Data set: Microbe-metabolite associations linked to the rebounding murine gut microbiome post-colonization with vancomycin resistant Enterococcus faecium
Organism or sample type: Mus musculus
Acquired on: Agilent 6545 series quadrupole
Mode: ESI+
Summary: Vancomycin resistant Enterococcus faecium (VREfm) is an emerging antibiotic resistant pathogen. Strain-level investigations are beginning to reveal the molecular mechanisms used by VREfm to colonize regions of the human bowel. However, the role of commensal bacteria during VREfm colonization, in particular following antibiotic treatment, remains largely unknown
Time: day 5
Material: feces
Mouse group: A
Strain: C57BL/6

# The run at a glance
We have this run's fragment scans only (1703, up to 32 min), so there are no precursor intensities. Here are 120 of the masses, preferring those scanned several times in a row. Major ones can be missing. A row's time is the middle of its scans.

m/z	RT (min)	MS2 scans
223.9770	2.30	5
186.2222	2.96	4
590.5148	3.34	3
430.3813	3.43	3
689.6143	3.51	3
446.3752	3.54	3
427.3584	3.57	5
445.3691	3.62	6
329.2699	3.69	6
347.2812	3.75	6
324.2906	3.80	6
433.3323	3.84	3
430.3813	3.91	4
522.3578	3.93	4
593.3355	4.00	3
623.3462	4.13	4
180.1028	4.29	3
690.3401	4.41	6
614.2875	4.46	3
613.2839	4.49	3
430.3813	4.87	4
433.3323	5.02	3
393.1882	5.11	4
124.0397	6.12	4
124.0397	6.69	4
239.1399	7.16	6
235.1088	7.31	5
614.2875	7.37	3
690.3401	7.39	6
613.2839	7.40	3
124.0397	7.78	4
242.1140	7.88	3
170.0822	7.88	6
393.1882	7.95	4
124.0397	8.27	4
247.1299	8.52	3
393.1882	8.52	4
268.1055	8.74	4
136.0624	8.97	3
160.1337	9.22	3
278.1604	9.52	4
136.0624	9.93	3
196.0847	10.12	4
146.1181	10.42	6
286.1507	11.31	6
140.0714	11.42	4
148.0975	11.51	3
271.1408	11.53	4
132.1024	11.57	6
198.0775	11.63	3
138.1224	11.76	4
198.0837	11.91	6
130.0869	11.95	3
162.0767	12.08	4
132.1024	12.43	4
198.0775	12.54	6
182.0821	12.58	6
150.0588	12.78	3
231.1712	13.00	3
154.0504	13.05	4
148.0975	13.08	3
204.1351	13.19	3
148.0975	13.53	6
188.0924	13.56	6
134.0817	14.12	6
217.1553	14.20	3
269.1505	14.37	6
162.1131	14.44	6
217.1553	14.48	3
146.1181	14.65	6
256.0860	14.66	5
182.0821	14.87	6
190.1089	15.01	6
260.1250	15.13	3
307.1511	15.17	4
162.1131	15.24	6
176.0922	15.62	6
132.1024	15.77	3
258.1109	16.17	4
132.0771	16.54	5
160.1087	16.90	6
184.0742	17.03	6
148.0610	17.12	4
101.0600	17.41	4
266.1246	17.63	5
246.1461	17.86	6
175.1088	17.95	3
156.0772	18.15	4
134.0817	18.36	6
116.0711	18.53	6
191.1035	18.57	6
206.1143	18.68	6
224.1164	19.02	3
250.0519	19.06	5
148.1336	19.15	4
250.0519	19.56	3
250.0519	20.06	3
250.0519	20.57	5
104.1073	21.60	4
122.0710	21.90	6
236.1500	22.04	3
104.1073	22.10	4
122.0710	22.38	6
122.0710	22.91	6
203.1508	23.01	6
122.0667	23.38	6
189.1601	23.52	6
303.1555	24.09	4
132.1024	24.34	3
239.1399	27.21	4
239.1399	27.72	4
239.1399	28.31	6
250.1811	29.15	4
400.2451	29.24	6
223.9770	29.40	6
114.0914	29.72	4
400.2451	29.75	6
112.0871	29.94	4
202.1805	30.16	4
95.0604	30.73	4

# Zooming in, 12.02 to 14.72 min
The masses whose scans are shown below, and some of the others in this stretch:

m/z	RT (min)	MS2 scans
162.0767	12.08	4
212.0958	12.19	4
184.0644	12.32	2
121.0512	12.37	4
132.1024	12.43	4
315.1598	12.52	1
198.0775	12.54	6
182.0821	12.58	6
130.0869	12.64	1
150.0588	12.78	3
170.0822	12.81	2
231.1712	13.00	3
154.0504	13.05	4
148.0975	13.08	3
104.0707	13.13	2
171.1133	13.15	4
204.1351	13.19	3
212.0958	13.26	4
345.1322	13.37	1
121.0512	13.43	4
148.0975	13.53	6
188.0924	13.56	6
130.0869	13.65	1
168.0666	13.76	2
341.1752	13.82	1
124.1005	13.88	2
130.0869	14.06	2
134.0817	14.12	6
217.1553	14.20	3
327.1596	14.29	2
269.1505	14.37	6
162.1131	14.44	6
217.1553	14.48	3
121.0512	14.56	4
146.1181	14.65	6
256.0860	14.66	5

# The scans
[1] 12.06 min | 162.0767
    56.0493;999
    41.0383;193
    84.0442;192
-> C6H12NO4+; most likely C6H11NO4 as [M+H]+. No structure assigned. Likely class: Carboxylic acids and derivatives.
Annotated peaks: 41.0383 C3H5+ | 56.0493 C3H6N+ | 84.0442 C4H6NO+
Candidates for C6H11NO4 [M+H]+, with the chance of each: 0.26 Glutamic acid gamma methyl ester, COC(=O)CCC(N)C(=O)O | 0.14 methyl glutamate, COC(=O)C(N)CCC(=O)O | 0.60 not listed

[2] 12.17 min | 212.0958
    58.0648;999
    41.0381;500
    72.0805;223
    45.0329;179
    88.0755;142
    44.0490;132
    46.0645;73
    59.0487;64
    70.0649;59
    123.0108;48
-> Likely C[N+](C)(CCO)CCCS(=O)(=O)[O-] (C7H18NO4S, [M]+). Likely class: Organic sulfonic acids and derivatives.
Annotated peaks: 41.0381 C3H5+ | 44.0490 C2H6N+ | 45.0329 C2H5O+ | 46.0645 C2H8N+ | 58.0648 C3H8N+ dimethyliminium | 59.0487 C3H7O+ | 70.0649 C4H8N+ | 72.0805 C4H10N+ | 88.0755 C4H10NO+ | 123.0108 C3H7O3S+
Candidates for C7H17NO4S [M]+, with the chance of each: 0.81 C[N+](C)(CCO)CCCS(=O)(=O)[O-] | 0.19 not listed

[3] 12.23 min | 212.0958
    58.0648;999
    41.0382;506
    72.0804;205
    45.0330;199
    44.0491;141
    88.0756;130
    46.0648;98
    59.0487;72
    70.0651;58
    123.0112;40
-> Likely C[N+](C)(CCO)CCCS(=O)(=O)[O-] (C7H18NO4S, [M]+). Likely class: Organic sulfonic acids and derivatives.
Annotated peaks: 41.0382 C3H5+ | 44.0491 C2H6N+ | 45.0330 C2H5O+ | 46.0648 C2H8N+ | 58.0648 C3H8N+ dimethyliminium | 59.0487 C3H7O+ | 70.0651 C4H8N+ | 72.0804 C4H10N+ | 88.0756 C4H10NO+ | 123.0112 C3H7O3S+
Candidates for C7H17NO4S [M]+, with the chance of each: 0.81 C[N+](C)(CCO)CCCS(=O)(=O)[O-] | 0.19 not listed

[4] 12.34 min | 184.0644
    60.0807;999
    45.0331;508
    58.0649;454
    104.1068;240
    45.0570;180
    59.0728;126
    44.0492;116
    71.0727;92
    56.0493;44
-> Likely choline sulfate, C[N+](C)(C)CCOS(=O)(=O)[O-] (C5H14NO4S, [M]+). Likely class: Organic sulfuric acids and derivatives.
Annotated peaks: 44.0492 C2H6N+ | 45.0331 C2H5O+ | 56.0493 C3H6N+ | 58.0649 C3H8N+ dimethyliminium | 60.0807 C3H10N+ protonated trimethylamine | 104.1068 C5H14NO+ choline
Candidates for C5H13NO4S [M]+, with the chance of each: 0.83 choline sulfate, C[N+](C)(C)CCOS(=O)(=O)[O-] | 0.17 not listed

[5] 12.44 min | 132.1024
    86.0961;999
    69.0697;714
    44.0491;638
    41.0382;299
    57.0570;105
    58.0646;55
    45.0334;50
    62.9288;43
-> C6H13NO2, [M+H]+: Isoleucine or an isomer (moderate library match). CCC(C)C(N)C(=O)O Ambiguous: Norleucine (CCCCC(N)C(=O)O) fits too. Compound class: Organic acids and derivatives > Carboxylic acids and derivatives.
Annotated peaks: 41.0382 C3H5+ | 44.0491 C2H6N+ | 45.0334 C2H5O+ | 58.0646 C3H8N+ | 69.0697 C5H9+ | 86.0961 C5H12N+

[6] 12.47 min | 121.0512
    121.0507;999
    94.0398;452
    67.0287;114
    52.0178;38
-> Likely Purine, c1ncc2nc[nH]c2n1 (C5H4N4, [M+H]+).
Annotated peaks: 52.0178 C3H2N+ | 67.0287 C3H3N2+ | 94.0398 C4H4N3+ | 121.0507 C5H5N4+ precursor
Candidates for C5H4N4 [M+H]+, with the chance of each: 0.86 Purine, c1ncc2nc[nH]c2n1 | 0.14 not listed

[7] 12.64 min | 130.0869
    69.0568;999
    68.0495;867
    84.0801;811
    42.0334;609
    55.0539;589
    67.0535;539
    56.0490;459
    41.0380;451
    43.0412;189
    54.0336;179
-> C6H12NO2+; most likely C6H11NO2 as [M+H]+. No structure assigned.
Annotated peaks: 41.0380 C3H5+ | 42.0334 C2H4N+ | 54.0336 C3H4N+ | 55.0539 C4H7+ | 56.0490 C3H6N+ | 67.0535 C5H7+ | 68.0495 C4H6N+ | 84.0801 C5H10N+
Candidates for C6H11NO2 [M+H]+, with the chance of each: 0.06 Coronamic acid, CCC1CC1(N)C(=O)O | 0.04 3,3-dimethylazetidine-2-carboxylic acid, CC1(C)CNC1C(=O)O | 0.03 4-Methyl-2-pyroolidine carboxylic acid, CC1CNC(C(=O)O)C1 | 0.87 not listed

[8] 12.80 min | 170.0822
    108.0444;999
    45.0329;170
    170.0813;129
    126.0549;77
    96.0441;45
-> Ion formula C8H12NO3+; adduct and structure open. Likely class: Pyridines and derivatives.
Annotated peaks: 45.0329 C2H5O+ | 96.0441 C5H6NO+ | 108.0444 C6H6NO+ | 126.0549 C6H8NO2+ | 170.0813 C8H12NO3+ precursor

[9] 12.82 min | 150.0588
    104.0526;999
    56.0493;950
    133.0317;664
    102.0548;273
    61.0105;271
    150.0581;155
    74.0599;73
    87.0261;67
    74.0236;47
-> Neutral formula C5H11NO2S ([M+H]+); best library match Methionine, SMILES CSCCC(N)C(=O)O.
Annotated peaks: 56.0493 C3H6N+ | 61.0105 C2H5S+ | 74.0236 C2H4NO2+ | 74.0599 C3H8NO+ | 87.0261 C4H7S+ | 102.0548 C4H8NO2+ | 104.0526 C4H10NS+ | 133.0317 C5H9O2S+ | 150.0581 C5H12NO2S+ precursor

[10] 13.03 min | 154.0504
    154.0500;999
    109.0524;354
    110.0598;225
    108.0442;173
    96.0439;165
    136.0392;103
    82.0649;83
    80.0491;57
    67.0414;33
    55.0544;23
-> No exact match. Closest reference: 3-Pyridylacetic acid, O=C(O)Cc1cccnc1 ([M+H]+ 138.0550), shifted by +15.9949 (+O). So [M+H]+ of C7H7NO3. Treat the relationship as a lead only.
Annotated peaks: 80.0491 C5H6N+ | 82.0649 C5H8N+ | 96.0439 C5H6NO+ | 108.0442 C6H6NO+ | 109.0524 C6H7NO+• | 110.0598 C6H8NO+ | 136.0392 C7H6NO2+ | 154.0500 C7H8NO3+ precursor

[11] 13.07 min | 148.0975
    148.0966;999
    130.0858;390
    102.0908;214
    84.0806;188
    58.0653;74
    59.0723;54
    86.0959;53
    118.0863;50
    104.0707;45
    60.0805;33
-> Ion formula C6H14NO3+; adduct and structure open. Likely class: Carboxylic acids and derivatives.
Annotated peaks: 58.0653 C3H8N+ | 60.0805 C3H10N+ | 84.0806 C5H10N+ | 86.0959 C5H12N+ | 102.0908 C5H12NO+ | 104.0707 C4H10NO2+ | 118.0863 C5H12NO2+ | 130.0858 C6H12NO2+ | 148.0966 C6H14NO3+ precursor

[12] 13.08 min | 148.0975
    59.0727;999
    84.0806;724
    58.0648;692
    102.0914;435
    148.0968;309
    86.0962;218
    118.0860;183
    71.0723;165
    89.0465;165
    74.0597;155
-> Ion formula C6H14NO3+; adduct and structure open.
Annotated peaks: 58.0648 C3H8N+ | 74.0597 C3H8NO+ | 84.0806 C5H10N+ | 86.0962 C5H12N+ | 102.0914 C5H12NO+ | 118.0860 C5H12NO2+ | 148.0968 C6H14NO3+ precursor

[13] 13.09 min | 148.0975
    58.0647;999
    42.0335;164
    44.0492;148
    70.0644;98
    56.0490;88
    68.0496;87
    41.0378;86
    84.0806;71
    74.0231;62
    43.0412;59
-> Ion formula C6H14NO3+; adduct and structure open.
Annotated peaks: 41.0378 C3H5+ | 42.0335 C2H4N+ | 44.0492 C2H6N+ | 56.0490 C3H6N+ | 58.0647 C3H8N+ | 68.0496 C4H6N+ | 70.0644 C4H8N+ | 74.0231 C2H4NO2+ | 84.0806 C5H10N+

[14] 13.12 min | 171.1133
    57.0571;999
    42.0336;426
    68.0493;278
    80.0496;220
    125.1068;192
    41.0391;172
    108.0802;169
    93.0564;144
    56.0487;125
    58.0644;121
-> C8H15N2O2+; most likely C8H14N2O2 as [M+H]+. No structure assigned.
Annotated peaks: 41.0391 C3H5+ | 42.0336 C2H4N+ | 56.0487 C3H6N+ | 58.0644 C3H8N+ | 68.0493 C4H6N+ | 80.0496 C5H6N+ | 93.0564 C6H7N+• | 108.0802 C7H10N+ | 125.1068 C7H13N2+

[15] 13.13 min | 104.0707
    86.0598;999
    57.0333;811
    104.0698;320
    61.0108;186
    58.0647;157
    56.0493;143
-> C4H10NO2+; most likely C4H9NO2 as [M+H]+. No structure assigned.
Annotated peaks: 56.0493 C3H6N+ | 57.0333 C3H5O+ | 58.0647 C3H8N+ | 86.0598 C4H8NO+ | 104.0698 C4H10NO2+ precursor
Candidates for C4H9NO2 [M+H]+, with the chance of each: 0.29 3-aminoisobutanoic acid, CC(CN)C(=O)O | 0.71 not listed

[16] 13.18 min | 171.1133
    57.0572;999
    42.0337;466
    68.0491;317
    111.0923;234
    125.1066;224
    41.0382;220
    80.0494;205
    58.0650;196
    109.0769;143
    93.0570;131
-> Ion formula C8H15N2O2+; adduct and structure open.
Annotated peaks: 41.0382 C3H5+ | 42.0337 C2H4N+ | 58.0650 C3H8N+ | 68.0491 C4H6N+ | 80.0494 C5H6N+ | 93.0570 C6H7N+• | 111.0923 C6H11N2+ | 125.1066 C7H13N2+

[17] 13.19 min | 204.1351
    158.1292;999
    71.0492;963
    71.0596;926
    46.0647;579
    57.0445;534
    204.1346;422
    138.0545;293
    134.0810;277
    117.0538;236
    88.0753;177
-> C8H18N3O3+; most likely C8H17N3O3 as [M+H]+. No structure assigned.
Annotated peaks: 46.0647 C2H8N+ | 57.0445 C2H5N2+ | 71.0492 C4H7O+ | 71.0596 C3H7N2+ | 88.0753 C4H10NO+ | 117.0538 C5H9O3+ | 134.0810 C5H12NO3+ | 158.1292 C7H16N3O+ | 204.1346 C8H18N3O3+ precursor

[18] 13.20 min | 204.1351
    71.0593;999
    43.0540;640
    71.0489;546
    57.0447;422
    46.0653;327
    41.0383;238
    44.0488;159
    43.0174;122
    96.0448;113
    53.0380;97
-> C8H18N3O3+; most likely C8H17N3O3 as [M+H]+. No structure assigned. Likely class: Carboxylic acids and derivatives.
Annotated peaks: 41.0383 C3H5+ | 43.0174 C2H3O+ | 43.0540 C3H7+ | 44.0488 C2H6N+ | 46.0653 C2H8N+ | 53.0380 C4H5+ | 57.0447 C2H5N2+ | 71.0489 C4H7O+ | 71.0593 C3H7N2+ | 96.0448 C5H6NO+

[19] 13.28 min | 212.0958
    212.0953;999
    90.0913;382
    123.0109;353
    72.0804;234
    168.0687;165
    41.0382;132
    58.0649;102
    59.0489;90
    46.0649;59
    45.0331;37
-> Ion formula C7H18NO4S+; adduct and structure open. Likely class: Organic sulfonic acids and derivatives.
Annotated peaks: 41.0382 C3H5+ | 45.0331 C2H5O+ | 46.0649 C2H8N+ | 58.0649 C3H8N+ | 59.0489 C3H7O+ | 72.0804 C4H10N+ | 90.0913 C4H12NO+ | 123.0109 C3H7O3S+ | 168.0687 C5H14NO3S+ | 212.0953 C7H18NO4S+ precursor

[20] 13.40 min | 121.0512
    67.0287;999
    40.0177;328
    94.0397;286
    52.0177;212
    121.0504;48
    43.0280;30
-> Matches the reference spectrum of Purine. Formula C5H4N4, ion [M+H]+, structure c1ncc2nc[nH]c2n1. Compound class: Organoheterocyclic compounds / Imidazopyrimidines.
Annotated peaks: 40.0177 C2H2N+ | 52.0177 C3H2N+ | 67.0287 C3H3N2+ | 94.0397 C4H4N3+ | 121.0504 C5H5N4+ precursor

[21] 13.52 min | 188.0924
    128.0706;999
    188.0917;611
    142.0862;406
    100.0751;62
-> C8H14NO4+; most likely C8H13NO4 as [M+H]+. No structure assigned.
Annotated peaks: 100.0751 C5H10NO+ | 128.0706 C6H10NO2+ | 142.0862 C7H12NO2+ | 188.0917 C8H14NO4+ precursor
Candidates for C8H13NO4 [M+H]+, with the chance of each: 0.50 1-(2-carboxyethyl)pyrrolidine-2-carboxylic acid, O=C(O)CCN1CCCC1C(=O)O | 0.50 not listed

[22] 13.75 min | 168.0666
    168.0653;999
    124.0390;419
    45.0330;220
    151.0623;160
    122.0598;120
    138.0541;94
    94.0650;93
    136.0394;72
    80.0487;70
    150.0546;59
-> Ion formula C8H10NO3+; adduct and structure open.
Annotated peaks: 45.0330 C2H5O+ | 80.0487 C5H6N+ | 94.0650 C6H8N+ | 122.0598 C7H8NO+ | 124.0390 C6H6NO2+ | 136.0394 C7H6NO2+ | 138.0541 C7H8NO2+ | 150.0546 C8H8NO2+ | 151.0623 C8H9NO2+• | 168.0653 C8H10NO3+ precursor

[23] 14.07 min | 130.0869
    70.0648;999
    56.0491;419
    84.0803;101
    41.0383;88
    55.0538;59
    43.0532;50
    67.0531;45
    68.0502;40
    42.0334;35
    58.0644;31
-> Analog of Proline (O=C(O)C1CCCN1); mass difference +14.0157, +CH2. Formula C6H11NO2, [M+H]+. Probably one more CH2 (methylated form or homolog); the site is not known. The formula is firmer than the structure.
Annotated peaks: 41.0383 C3H5+ | 42.0334 C2H4N+ | 43.0532 C3H7+ | 55.0538 C4H7+ | 56.0491 C3H6N+ | 58.0644 C3H8N+ | 67.0531 C5H7+ | 68.0502 C4H6N+ | 70.0648 C4H8N+ | 84.0803 C5H10N+

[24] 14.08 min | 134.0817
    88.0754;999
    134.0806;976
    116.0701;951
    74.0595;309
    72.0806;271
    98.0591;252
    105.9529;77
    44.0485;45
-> C5H12NO3+; most likely C5H11NO3 as [M+H]+. No structure assigned. Likely class: Carboxylic acids and derivatives.
Annotated peaks: 44.0485 C2H6N+ | 72.0806 C4H10N+ | 74.0595 C3H8NO+ | 88.0754 C4H10NO+ | 98.0591 C5H8NO+ | 116.0701 C5H10NO2+ | 134.0806 C5H12NO3+ precursor
Candidates for C5H11NO3 [M+H]+, with the chance of each: 0.06 2-Amino-4-hydroxy-3-methylbutanoic acid, CC(CO)C(N)C(=O)O | 0.06 CC(C)(O)C(N)C(=O)O | 0.04 CCC(O)C(N)C(=O)O | 0.84 not listed

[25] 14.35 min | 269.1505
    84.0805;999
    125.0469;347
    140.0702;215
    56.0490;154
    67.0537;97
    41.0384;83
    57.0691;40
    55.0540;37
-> C13H21N2O4+; most likely C13H20N2O4 as [M+H]+. No structure assigned.
Annotated peaks: 41.0384 C3H5+ | 56.0490 C3H6N+ | 67.0537 C5H7+ | 84.0805 C5H10N+ | 125.0469 C6H7NO2+• | 140.0702 C7H10NO2+
Candidates for C13H20N2O4 [M+H]+, with the chance of each: 0.18 COc1c(C)n(CCCCC(N)C(=O)O)ccc1=O (in silico) | 0.82 not listed

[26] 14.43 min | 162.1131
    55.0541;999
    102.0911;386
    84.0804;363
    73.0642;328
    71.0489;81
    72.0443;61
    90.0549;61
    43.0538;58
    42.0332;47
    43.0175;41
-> Level 3: related to the [M+H]+ ion of beta-Homovaline, CC(C)C(N)CC(=O)O, with +CH2O (+30.0106 Da). Ion C7H16NO3+, neutral C7H15NO3. The link is tentative.
Annotated peaks: 42.0332 C2H4N+ | 43.0175 C2H3O+ | 43.0538 C3H7+ | 55.0541 C4H7+ | 71.0489 C4H7O+ | 72.0443 C3H6NO+ | 73.0642 C4H9O+ | 102.0911 C5H12NO+

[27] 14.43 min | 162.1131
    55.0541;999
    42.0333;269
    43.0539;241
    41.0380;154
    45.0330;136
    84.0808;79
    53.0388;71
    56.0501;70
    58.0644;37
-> Ion formula C7H16NO3+; adduct and structure open.
Annotated peaks: 41.0380 C3H5+ | 42.0333 C2H4N+ | 43.0539 C3H7+ | 45.0330 C2H5O+ | 53.0388 C4H5+ | 55.0541 C4H7+ | 56.0501 C3H6N+ | 84.0808 C5H10N+

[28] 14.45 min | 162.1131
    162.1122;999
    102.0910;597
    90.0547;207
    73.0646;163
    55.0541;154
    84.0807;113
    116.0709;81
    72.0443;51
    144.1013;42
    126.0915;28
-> Ion formula C7H16NO3+; adduct and structure open. Likely class: Carboxylic acids and derivatives.
Annotated peaks: 55.0541 C4H7+ | 72.0443 C3H6NO+ | 73.0646 C4H9O+ | 84.0807 C5H10N+ | 90.0547 C3H8NO2+ | 102.0910 C5H12NO+ | 116.0709 C5H10NO2+ | 126.0915 C7H12NO+ | 144.1013 C7H14NO2+ | 162.1122 C7H16NO3+ precursor

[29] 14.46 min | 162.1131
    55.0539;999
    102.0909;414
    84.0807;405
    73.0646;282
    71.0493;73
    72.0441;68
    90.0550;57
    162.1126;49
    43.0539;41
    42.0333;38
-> Ion formula C7H16NO3+; adduct and structure open.
Annotated peaks: 43.0539 C3H7+ | 55.0539 C4H7+ | 71.0493 C4H7O+ | 72.0441 C3H6NO+ | 73.0646 C4H9O+ | 84.0807 C5H10N+ | 90.0550 C3H8NO2+ | 102.0909 C5H12NO+ | 162.1126 C7H16NO3+ precursor

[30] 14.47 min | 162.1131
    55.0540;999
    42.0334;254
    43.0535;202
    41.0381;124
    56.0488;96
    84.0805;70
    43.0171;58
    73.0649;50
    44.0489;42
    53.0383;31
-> Ion formula C7H16NO3+; adduct and structure open.
Annotated peaks: 41.0381 C3H5+ | 42.0334 C2H4N+ | 43.0171 C2H3O+ | 43.0535 C3H7+ | 44.0489 C2H6N+ | 55.0540 C4H7+ | 56.0488 C3H6N+ | 73.0649 C4H9O+ | 84.0805 C5H10N+

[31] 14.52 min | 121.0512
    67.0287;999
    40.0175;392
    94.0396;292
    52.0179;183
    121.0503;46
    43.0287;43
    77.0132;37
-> Level 2: Purine | C5H4N4 | [M+H]+ | c1ncc2nc[nH]c2n1.
Annotated peaks: 40.0175 C2H2N+ | 52.0179 C3H2N+ | 67.0287 C3H3N2+ | 94.0396 C4H4N3+ | 121.0503 C5H5N4+ precursor

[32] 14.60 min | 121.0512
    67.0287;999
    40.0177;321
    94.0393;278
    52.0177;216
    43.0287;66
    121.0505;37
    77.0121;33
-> Putatively Purine (C5H4N4, [M+H]+): n1cncc2nc[nH]c12. Compound class: Imidazopyrimidines.
Annotated peaks: 40.0177 C2H2N+ | 52.0177 C3H2N+ | 67.0287 C3H3N2+ | 94.0393 C4H4N3+ | 121.0505 C5H5N4+ precursor

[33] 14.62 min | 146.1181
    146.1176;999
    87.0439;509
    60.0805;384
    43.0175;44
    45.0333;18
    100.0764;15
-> Ion formula C7H16NO2+; adduct and structure open.
Annotated peaks: 43.0175 C2H3O+ | 60.0805 C3H10N+ | 87.0439 C4H7O2+ | 146.1176 C7H16NO2+ precursor

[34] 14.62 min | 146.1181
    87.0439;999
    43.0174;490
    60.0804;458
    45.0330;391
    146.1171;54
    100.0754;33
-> Neutral formula C7H15NO2 ([M+H]+); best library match Deoxycarnitine, SMILES C[N+](C)(C)CCCC(=O)[O-]. Compound class: Fatty Acyls.
Annotated peaks: 43.0174 C2H3O+ | 45.0330 C2H5O+ | 60.0804 C3H10N+ protonated trimethylamine | 87.0439 C4H7O2+ | 146.1171 C7H16NO2+ precursor

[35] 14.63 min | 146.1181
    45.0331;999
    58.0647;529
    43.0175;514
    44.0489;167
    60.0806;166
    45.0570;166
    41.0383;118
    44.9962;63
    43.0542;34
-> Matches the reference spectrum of Deoxycarnitine. Formula C7H15NO2, ion [M+H]+, structure O=C([O-])CCC[N+](C)(C)C. No standard was run, so an isomer is possible.
Annotated peaks: 41.0383 C3H5+ | 43.0175 C2H3O+ | 43.0542 C3H7+ | 44.0489 C2H6N+ | 44.9962 CHO2+ | 45.0331 C2H5O+ | 58.0647 C3H8N+ dimethyliminium | 60.0806 C3H10N+ protonated trimethylamine

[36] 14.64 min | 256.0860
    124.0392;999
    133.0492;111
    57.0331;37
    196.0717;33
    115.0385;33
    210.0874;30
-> Formula candidates: C8H18NO6S+ 0.31. By mass alone: 133.0492 C5H9O4+, 124.0392 C6H6NO2+.

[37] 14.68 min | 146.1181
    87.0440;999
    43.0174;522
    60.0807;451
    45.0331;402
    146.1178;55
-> Level 2: Deoxycarnitine | C7H15NO2 | [M+H]+ | C[N+](C)(C)CCCC(=O)[O-]. Class: Fatty Acyls.
Annotated peaks: 43.0174 C2H3O+ | 45.0331 C2H5O+ | 60.0807 C3H10N+ protonated trimethylamine | 87.0440 C4H7O2+ | 146.1178 C7H16NO2+ precursor

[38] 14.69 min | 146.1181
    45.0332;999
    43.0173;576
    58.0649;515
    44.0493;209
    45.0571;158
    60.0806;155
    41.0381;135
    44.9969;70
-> C7H15NO2, seen as [M+H]+. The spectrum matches Deoxycarnitine, C[N+](C)(C)CCCC(=O)[O-] (MSI level 2).
Annotated peaks: 41.0381 C3H5+ | 43.0173 C2H3O+ | 44.0493 C2H6N+ | 44.9969 CHO2+ | 45.0332 C2H5O+ | 58.0649 C3H8N+ dimethyliminium | 60.0806 C3H10N+ protonated trimethylamine

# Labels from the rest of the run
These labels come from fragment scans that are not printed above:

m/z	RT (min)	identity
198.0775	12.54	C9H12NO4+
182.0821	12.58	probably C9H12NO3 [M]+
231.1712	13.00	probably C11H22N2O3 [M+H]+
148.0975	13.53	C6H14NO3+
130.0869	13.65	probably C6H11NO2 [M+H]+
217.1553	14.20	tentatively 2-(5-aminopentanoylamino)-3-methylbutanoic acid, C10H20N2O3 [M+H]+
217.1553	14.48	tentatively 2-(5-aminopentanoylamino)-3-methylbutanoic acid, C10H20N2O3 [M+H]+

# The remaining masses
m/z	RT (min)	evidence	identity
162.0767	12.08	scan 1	probably C6H11NO4 [M+H]+
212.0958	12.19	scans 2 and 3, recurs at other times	likely C[N+](C)(CCO)CCCS(=O)(=O)[O-], C7H18NO4S [M]+, usually a lab contaminant (perhaps background, or a peak's tail)
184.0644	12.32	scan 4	likely choline sulfate, C5H14NO4S [M]+
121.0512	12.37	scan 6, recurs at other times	likely Purine, C5H4N4 [M+H]+ (perhaps background, or a peak's tail)
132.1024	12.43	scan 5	tentatively Isoleucine or an isomer, C6H13NO2 [M+H]+
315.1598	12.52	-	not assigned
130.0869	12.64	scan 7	probably C6H11NO2 [M+H]+
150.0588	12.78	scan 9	putatively Methionine, C5H11NO2S [M+H]+
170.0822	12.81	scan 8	C8H12NO3+
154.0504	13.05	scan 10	probably C7H7NO3 [M+H]+
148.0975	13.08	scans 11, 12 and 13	C6H14NO3+
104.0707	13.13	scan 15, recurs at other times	probably C4H9NO2 [M+H]+ (perhaps background, or a peak's tail)
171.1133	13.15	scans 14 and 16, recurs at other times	probably C8H14N2O2 [M+H]+ (perhaps background, or a peak's tail)
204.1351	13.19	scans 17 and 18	probably C8H17N3O3 [M+H]+
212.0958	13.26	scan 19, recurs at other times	C7H18NO4S+ (perhaps background, or a peak's tail)
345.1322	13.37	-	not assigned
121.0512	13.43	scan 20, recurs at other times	putatively Purine, C5H4N4 [M+H]+ (perhaps background, or a peak's tail)
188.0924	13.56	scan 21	probably C8H13NO4 [M+H]+
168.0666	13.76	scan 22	C8H10NO3+
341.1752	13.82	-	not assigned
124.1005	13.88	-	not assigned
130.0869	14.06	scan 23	probably C6H11NO2 [M+H]+
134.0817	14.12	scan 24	probably C5H11NO3 [M+H]+
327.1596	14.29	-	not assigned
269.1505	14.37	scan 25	probably C13H20N2O4 [M+H]+
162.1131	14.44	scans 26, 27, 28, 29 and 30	probably C7H15NO3 [M+H]+
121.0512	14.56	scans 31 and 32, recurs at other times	putatively Purine, C5H4N4 [M+H]+ (perhaps background, or a peak's tail)
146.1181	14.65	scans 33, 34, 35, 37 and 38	putatively Deoxycarnitine, C7H15NO2 [M+H]+
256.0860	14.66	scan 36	not assigned